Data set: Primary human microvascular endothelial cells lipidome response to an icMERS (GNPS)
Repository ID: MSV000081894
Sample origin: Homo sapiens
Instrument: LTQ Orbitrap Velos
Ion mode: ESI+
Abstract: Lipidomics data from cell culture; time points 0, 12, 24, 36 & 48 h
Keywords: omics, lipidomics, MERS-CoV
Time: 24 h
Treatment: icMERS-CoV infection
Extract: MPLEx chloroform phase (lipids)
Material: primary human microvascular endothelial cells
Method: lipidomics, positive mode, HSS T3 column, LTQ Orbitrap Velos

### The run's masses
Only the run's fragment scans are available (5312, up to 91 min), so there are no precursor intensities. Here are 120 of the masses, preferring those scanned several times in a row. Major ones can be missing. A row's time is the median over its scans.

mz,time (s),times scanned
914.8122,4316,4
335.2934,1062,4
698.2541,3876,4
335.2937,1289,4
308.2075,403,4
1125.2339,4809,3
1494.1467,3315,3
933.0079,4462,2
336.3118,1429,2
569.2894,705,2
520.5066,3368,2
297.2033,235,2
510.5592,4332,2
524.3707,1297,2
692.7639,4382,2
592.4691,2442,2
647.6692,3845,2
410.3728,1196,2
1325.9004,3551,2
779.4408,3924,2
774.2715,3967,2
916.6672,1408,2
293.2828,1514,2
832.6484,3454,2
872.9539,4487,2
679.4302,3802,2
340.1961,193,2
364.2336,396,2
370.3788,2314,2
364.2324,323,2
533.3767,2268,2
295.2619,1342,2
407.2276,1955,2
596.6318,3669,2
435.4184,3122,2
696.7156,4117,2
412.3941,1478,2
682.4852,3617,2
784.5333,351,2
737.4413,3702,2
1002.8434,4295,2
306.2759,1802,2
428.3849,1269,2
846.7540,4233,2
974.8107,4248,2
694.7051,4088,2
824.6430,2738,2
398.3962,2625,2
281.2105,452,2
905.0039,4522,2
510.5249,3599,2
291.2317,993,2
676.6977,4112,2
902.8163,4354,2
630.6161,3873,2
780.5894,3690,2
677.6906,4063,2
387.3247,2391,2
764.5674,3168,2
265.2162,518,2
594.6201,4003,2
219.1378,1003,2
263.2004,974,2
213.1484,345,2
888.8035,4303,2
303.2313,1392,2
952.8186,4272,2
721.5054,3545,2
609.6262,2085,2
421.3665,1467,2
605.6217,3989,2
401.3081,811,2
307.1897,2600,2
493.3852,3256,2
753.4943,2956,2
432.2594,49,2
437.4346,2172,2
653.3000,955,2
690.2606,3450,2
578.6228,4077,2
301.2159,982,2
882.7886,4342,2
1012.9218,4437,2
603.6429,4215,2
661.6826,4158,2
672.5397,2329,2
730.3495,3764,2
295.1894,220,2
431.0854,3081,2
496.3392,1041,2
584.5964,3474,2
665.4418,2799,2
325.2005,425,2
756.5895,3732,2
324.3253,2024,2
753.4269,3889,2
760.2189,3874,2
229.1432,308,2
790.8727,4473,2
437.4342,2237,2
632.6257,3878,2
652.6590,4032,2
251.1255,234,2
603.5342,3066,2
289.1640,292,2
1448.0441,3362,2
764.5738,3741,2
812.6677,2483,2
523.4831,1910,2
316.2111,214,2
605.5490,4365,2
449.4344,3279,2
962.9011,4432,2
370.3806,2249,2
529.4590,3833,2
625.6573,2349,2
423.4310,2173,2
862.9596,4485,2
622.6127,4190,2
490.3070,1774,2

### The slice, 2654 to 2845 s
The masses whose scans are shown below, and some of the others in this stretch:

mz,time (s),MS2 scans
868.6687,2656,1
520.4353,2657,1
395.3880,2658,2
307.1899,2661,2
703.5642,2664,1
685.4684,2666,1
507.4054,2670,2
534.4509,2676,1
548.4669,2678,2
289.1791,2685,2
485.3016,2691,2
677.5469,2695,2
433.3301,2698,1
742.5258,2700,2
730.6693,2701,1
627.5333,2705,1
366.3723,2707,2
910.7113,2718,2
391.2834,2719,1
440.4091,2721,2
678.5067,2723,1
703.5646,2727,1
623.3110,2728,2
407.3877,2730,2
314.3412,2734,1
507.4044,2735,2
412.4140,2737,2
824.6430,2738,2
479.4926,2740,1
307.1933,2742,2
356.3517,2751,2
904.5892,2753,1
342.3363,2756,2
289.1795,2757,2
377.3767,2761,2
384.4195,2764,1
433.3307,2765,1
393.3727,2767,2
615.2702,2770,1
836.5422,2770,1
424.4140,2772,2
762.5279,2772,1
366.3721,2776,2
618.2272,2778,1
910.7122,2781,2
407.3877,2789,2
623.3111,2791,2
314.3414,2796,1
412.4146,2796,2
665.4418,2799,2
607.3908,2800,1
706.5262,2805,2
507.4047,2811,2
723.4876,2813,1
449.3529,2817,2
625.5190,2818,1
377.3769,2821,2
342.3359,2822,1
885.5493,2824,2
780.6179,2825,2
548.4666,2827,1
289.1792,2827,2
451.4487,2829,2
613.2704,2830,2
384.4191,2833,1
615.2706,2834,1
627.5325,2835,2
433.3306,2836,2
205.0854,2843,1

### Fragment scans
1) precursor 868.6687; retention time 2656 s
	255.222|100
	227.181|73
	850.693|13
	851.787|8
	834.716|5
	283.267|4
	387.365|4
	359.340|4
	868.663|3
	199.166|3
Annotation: Best ion formula, uncertain: C46H94NO13+. A better scan would help confirm this. Much of the strong signal is not assigned to this ion.

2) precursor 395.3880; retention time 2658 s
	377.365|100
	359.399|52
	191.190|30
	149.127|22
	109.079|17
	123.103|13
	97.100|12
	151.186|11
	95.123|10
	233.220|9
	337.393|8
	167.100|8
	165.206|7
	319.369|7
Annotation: The ion is C26H51O2+. A better scan would help confirm this. Much of the strong signal is not assigned to this ion.

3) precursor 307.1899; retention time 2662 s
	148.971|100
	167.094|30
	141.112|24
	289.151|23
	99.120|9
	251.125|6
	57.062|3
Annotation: The ion is C18H27O4+. A better scan would help confirm this. Much of the strong signal is not assigned to this ion.

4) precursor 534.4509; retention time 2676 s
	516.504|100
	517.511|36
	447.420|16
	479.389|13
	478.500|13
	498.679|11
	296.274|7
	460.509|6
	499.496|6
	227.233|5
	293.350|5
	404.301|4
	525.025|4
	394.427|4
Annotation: Best ion formula, uncertain: C33H60NO4+. A better scan would help confirm this. Much of the strong signal is not assigned to this ion.

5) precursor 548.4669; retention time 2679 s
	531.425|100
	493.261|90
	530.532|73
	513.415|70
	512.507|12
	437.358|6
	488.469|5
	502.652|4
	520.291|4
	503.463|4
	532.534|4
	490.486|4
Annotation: Best ion formula, uncertain: C34H62NO4+. A better scan would help confirm this.

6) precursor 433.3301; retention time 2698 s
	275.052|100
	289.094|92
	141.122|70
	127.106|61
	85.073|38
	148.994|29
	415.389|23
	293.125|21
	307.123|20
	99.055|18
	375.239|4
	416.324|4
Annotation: The ion is C27H45O4+. A better scan would help confirm this. Much of the strong signal is not assigned to this ion.

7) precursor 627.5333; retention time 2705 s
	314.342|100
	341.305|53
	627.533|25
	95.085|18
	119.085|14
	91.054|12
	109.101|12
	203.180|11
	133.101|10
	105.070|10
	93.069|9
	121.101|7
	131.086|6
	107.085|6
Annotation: The ion is C41H71O4+. Class: Glycerolipids.
Assigned peaks:
91.054 C7H7+
93.069 C7H9+
95.085 C7H11+
105.070 C8H9+
107.085 C8H11+
109.101 C8H13+
119.085 C9H11+
121.101 C9H13+
131.086 C10H11+
133.101 C10H13+
203.180 C15H23+
341.305 C21H41O3+
627.533 C41H71O4+ precursor

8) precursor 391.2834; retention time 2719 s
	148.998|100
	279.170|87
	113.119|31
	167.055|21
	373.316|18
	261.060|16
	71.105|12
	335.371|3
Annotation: Best ion formula, uncertain: C24H39O4+. A better scan would help confirm this. Much of the strong signal is not assigned to this ion.

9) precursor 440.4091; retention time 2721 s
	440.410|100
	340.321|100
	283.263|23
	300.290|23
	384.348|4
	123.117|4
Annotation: C27H54NO3+; most likely C27H53NO3 as [M+H]+. No structure assigned.
Assigned peaks:
283.263 C18H35O2+
300.290 C18H38NO2+
340.321 C21H42NO2+
384.348 C23H46NO3+
440.410 C27H54NO3+ precursor
Chance of each structure for C27H53NO3 [M+H]+:
CCCCCCCCCCCCCCCC(=O)OCCN1C(C)(C)CC(O)CC1(C)C (in silico), p=0.20
not listed, p=0.80

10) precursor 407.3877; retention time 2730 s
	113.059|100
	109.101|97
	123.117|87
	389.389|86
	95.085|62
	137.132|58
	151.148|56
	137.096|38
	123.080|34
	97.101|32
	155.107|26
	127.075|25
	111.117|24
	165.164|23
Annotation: C27H51O2+; most likely C27H50O2 as [M+H]+. No structure assigned.
Assigned peaks:
95.085 C7H11+
97.101 C7H13+
109.101 C8H13+
111.117 C8H15+
113.059 C6H9O2+
123.080 C8H11O+
123.117 C9H15+
127.075 C7H11O2+
137.096 C9H13O+
137.132 C10H17+
151.148 C11H19+
155.107 C9H15O2+
165.164 C12H21+
Chance of each structure for C27H50O2 [M+H]+:
CCCCCCCCCCCCCCCCCCCCCCC1=CC(C)OC1=O (in silico), p=0.07
not listed, p=0.93

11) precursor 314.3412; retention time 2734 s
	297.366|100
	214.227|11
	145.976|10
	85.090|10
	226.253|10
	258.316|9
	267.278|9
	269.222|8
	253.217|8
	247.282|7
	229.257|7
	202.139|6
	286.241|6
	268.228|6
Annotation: Best ion formula, uncertain: C20H44NO+. Much of the strong signal is not assigned to this ion.

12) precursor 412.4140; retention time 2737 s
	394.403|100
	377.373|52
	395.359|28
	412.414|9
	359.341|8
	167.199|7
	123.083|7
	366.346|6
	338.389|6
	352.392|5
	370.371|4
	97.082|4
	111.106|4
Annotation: The ion is C26H54NO2+. This ion alone may not settle the call.
Assigned peaks:
352.392 C24H50N+
394.403 C26H52NO+
412.414 C26H54NO2+ precursor

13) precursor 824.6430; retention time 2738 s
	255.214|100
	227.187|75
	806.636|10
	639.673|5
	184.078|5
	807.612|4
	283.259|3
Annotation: The ion is C44H90NO12+. A better scan would help confirm this. Much of the strong signal is not assigned to this ion.

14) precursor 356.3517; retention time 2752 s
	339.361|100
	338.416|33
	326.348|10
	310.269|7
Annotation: The ion is C22H46NO2+. Much of the strong signal is not assigned to this ion.

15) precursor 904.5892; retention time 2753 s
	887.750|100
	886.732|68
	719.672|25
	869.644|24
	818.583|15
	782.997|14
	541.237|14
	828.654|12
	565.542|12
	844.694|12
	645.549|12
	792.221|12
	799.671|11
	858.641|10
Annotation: Best ion formula, uncertain: C47H87NO13P+. Much of the strong signal is not assigned to this ion.

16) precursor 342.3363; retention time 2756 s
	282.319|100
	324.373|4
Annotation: The ion is C21H44NO2+. Much of the strong signal is not assigned to this ion.

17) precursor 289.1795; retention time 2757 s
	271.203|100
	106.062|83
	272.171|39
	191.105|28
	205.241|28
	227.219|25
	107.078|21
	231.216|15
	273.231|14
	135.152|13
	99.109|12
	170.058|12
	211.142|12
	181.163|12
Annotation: Best ion formula, uncertain: C18H25O3+. Much of the strong signal is not assigned to this ion.

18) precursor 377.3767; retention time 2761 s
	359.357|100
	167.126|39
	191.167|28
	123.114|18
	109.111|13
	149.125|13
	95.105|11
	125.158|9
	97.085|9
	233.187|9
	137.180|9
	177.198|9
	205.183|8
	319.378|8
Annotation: Best ion formula, uncertain: C26H49O+. A better scan would help confirm this. Much of the strong signal is not assigned to this ion.

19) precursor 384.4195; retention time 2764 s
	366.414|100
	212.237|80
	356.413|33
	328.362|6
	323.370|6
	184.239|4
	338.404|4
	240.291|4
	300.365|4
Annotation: Best ion formula, uncertain: C25H54NO+.

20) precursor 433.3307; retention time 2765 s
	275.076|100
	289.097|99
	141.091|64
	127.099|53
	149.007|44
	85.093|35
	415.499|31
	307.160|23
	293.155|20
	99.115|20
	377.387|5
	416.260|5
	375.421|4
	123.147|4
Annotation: Best ion formula, uncertain: C27H45O4+. Much of the strong signal is not assigned to this ion.

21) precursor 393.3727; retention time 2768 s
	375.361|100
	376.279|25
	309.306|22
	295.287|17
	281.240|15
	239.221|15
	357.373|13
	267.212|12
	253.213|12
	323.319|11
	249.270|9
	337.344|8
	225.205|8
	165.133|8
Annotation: Best ion formula, uncertain: C26H49O2+. Much of the strong signal is not assigned to this ion.

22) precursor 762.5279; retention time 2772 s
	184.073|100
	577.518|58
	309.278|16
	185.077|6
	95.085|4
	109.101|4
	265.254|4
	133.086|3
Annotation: Level 3: PS 34:1 | C40H76NO10P | [M+H]+.
Assigned peaks:
95.085 C7H11+
109.101 C8H13+
309.278 C20H37O2+
577.518 C37H69O4+

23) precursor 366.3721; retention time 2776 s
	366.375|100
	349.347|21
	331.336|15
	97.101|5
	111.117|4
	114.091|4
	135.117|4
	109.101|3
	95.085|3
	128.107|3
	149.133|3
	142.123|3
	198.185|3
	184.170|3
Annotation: C24H48NO+; most likely C24H47NO as [M+H]+. No structure assigned. Class: Fatty Acyls.
Assigned peaks:
95.085 C7H11+
97.101 C7H13+
109.101 C8H13+
111.117 C8H15+
114.091 C6H12NO+
128.107 C7H14NO+
135.117 C10H15+
142.123 C8H16NO+
149.133 C11H17+
184.170 C11H22NO+
198.185 C12H24NO+
331.336 C24H43+
349.347 C24H45O+
366.375 C24H48NO+ precursor

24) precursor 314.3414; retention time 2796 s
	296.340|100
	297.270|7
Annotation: Best ion formula, uncertain: C20H44NO+.

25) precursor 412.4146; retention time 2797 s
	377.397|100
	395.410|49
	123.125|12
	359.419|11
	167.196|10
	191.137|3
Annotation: Best ion formula, uncertain: C26H54NO2+. A better scan would help confirm this. Much of the strong signal is not assigned to this ion.

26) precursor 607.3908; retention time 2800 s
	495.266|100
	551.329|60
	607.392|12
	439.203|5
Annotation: C38H56O4P+; most likely C38H55O4P as [M+H]+. No structure assigned.
Assigned peaks:
439.203 C26H32O4P+
495.266 C30H40O4P+
551.329 C34H48O4P+
607.392 C38H56O4P+ precursor
Chance of each structure for C38H55O4P [M+H]+:
CC(C)(C)c1ccc(OP(=O)(Oc2ccc(C(C)(C)C)cc2C(C)(C)C)Oc2ccc(C(C)(C)C)cc2C(C)(C)C)cc1 (in silico), p=0.16
(2-tert-butylphenyl) bis(2,4-ditert-butylphenyl) phosphate, CC(C)(C)c1ccc(OP(=O)(Oc2ccccc2C(C)(C)C)Oc2ccc(C(C)(C)C)cc2C(C)(C)C)c(C(C)(C)C)c1, p=0.04
not listed, p=0.80

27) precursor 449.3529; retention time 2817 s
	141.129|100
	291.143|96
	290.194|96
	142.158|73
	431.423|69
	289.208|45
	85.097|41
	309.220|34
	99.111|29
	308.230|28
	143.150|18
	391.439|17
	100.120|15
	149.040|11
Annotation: Fragments with one fitting formula: 142.158 C9H20N+.

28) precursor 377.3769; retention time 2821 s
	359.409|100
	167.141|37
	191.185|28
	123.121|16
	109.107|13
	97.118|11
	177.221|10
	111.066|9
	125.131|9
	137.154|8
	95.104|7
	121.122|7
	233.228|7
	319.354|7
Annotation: Best ion formula, uncertain: C26H49O+. A better scan would help confirm this. Much of the strong signal is not assigned to this ion.

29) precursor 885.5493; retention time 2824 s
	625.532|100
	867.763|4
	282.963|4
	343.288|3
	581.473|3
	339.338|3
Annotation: C47H82O13P+; most likely C47H81O13P as [M+H]+. No structure assigned. Class: Glycerophospholipids. A better scan would help confirm this.

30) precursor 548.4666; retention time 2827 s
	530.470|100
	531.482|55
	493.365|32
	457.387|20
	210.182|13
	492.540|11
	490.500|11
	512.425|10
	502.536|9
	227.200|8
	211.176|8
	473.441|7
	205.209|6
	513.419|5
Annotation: Best ion formula, uncertain: C34H62NO4+. A better scan would help confirm this. Much of the strong signal is not assigned to this ion.

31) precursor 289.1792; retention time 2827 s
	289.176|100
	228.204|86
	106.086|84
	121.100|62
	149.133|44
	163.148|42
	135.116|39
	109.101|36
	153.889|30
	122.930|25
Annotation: Best ion formula, uncertain: C18H25O3+.

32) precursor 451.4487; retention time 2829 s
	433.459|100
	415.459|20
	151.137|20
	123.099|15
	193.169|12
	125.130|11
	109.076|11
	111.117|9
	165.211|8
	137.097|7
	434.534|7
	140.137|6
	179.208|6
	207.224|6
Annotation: Fragments with one fitting formula: 111.117 C8H15+, 109.076 C6H9N2+.

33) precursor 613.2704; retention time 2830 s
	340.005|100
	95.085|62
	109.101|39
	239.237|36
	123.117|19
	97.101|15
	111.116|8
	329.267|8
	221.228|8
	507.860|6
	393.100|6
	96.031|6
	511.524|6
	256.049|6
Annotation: Fragments with one fitting formula: 123.117 C9H15+, 111.116 C8H15+, 109.101 C8H13+, 97.101 C7H13+, 95.085 C7H11+.

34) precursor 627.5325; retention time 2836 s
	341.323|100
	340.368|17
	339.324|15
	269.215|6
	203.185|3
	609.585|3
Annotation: The ion is C41H71O4+. A better scan would help confirm this.

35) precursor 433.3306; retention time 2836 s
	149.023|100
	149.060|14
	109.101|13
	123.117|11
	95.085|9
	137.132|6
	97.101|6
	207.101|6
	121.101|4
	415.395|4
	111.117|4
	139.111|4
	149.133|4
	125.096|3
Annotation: C27H45O4+; most likely C27H44O4 as [M+H]+. No structure assigned. Class: Benzene and substituted derivatives.
Assigned peaks:
95.085 C7H11+
97.101 C7H13+
109.101 C8H13+
111.117 C8H15+
121.101 C9H13+
123.117 C9H15+
137.132 C10H17+
149.023 C8H5O3+
149.060 C9H9O2+
207.101 C12H15O3+

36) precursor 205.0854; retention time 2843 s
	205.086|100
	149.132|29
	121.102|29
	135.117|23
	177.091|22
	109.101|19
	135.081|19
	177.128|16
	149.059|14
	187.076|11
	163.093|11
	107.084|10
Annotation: Best ion formula, uncertain: C12H13O3+. This spectrum alone may not be enough to confirm it.

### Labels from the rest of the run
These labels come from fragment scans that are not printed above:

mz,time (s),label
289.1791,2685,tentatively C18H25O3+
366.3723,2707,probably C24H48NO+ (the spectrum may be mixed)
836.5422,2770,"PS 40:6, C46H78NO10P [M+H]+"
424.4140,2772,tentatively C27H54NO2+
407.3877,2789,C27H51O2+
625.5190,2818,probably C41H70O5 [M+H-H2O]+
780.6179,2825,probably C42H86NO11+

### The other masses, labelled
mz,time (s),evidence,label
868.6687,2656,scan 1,tentatively C46H94NO13+ (the spectrum may be mixed)
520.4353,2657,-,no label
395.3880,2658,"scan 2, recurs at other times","probably C26H51O2+ (the spectrum may be mixed) (perhaps background, or a peak's tail)"
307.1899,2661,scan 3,probably C18H27O4+ (the spectrum may be mixed)
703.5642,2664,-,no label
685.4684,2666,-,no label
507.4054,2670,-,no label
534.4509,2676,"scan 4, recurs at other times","tentatively C33H60NO4+ (the spectrum may be mixed) (perhaps background, or a peak's tail)"
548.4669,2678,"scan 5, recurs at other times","tentatively C34H62NO4+ (perhaps background, or a peak's tail)"
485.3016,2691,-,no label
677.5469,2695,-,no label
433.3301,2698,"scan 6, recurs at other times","probably C27H45O4+ (the spectrum may be mixed) (perhaps background, or a peak's tail)"
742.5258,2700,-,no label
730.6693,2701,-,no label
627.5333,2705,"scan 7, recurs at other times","C41H71O4+ (perhaps background, or a peak's tail)"
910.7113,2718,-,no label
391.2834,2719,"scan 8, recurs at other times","tentatively C24H39O4+ (the spectrum may be mixed) (perhaps background, or a peak's tail)"
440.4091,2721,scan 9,probably C27H53NO3 [M+H]+
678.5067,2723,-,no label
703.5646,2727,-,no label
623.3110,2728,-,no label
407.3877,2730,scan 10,probably C27H50O2 [M+H]+
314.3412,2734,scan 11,tentatively C20H44NO+ (the spectrum may be mixed)
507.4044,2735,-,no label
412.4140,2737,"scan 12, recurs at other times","probably C26H54NO2+ (perhaps background, or a peak's tail)"
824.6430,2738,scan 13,probably C44H90NO12+ (the spectrum may be mixed)
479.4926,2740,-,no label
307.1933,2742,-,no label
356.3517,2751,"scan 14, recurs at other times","probably C22H46NO2+ (the spectrum may be mixed) (perhaps background, or a peak's tail)"
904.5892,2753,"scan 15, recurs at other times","tentatively C47H87NO13P+ (the spectrum may be mixed) (perhaps background, or a peak's tail)"
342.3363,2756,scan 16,probably C21H44NO2+ (the spectrum may be mixed)
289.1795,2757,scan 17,tentatively C18H25O3+ (the spectrum may be mixed)
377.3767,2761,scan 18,tentatively C26H49O+ (the spectrum may be mixed)
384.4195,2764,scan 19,tentatively C25H54NO+
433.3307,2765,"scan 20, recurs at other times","tentatively C27H45O4+ (the spectrum may be mixed) (perhaps background, or a peak's tail)"
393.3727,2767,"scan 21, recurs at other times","tentatively C26H49O2+ (the spectrum may be mixed) (perhaps background, or a peak's tail)"
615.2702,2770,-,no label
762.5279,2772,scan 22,"PS 34:1, C40H76NO10P [M+H]+"
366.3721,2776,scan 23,probably C24H47NO [M+H]+
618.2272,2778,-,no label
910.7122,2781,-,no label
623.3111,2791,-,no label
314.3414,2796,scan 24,tentatively C20H44NO+
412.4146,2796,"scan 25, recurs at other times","tentatively C26H54NO2+ (the spectrum may be mixed) (perhaps background, or a peak's tail)"
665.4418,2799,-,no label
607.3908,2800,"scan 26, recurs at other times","probably C38H55O4P [M+H]+ (perhaps background, or a peak's tail)"
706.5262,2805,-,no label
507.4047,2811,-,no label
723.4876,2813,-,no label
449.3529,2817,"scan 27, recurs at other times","no label (perhaps background, or a peak's tail)"
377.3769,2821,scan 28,tentatively C26H49O+ (the spectrum may be mixed)
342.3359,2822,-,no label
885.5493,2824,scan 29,probably C47H81O13P [M+H]+
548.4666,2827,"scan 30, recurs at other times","tentatively C34H62NO4+ (the spectrum may be mixed) (perhaps background, or a peak's tail)"
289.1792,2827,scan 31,tentatively C18H25O3+
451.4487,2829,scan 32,no label
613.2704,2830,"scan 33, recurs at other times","no label (perhaps background, or a peak's tail)"
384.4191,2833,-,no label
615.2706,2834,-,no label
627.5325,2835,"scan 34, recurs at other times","probably C41H71O4+ (perhaps background, or a peak's tail)"
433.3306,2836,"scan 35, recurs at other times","probably C27H44O4 [M+H]+ (perhaps background, or a peak's tail)"
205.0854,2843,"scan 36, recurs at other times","tentatively C12H13O3+ (perhaps background, or a peak's tail)"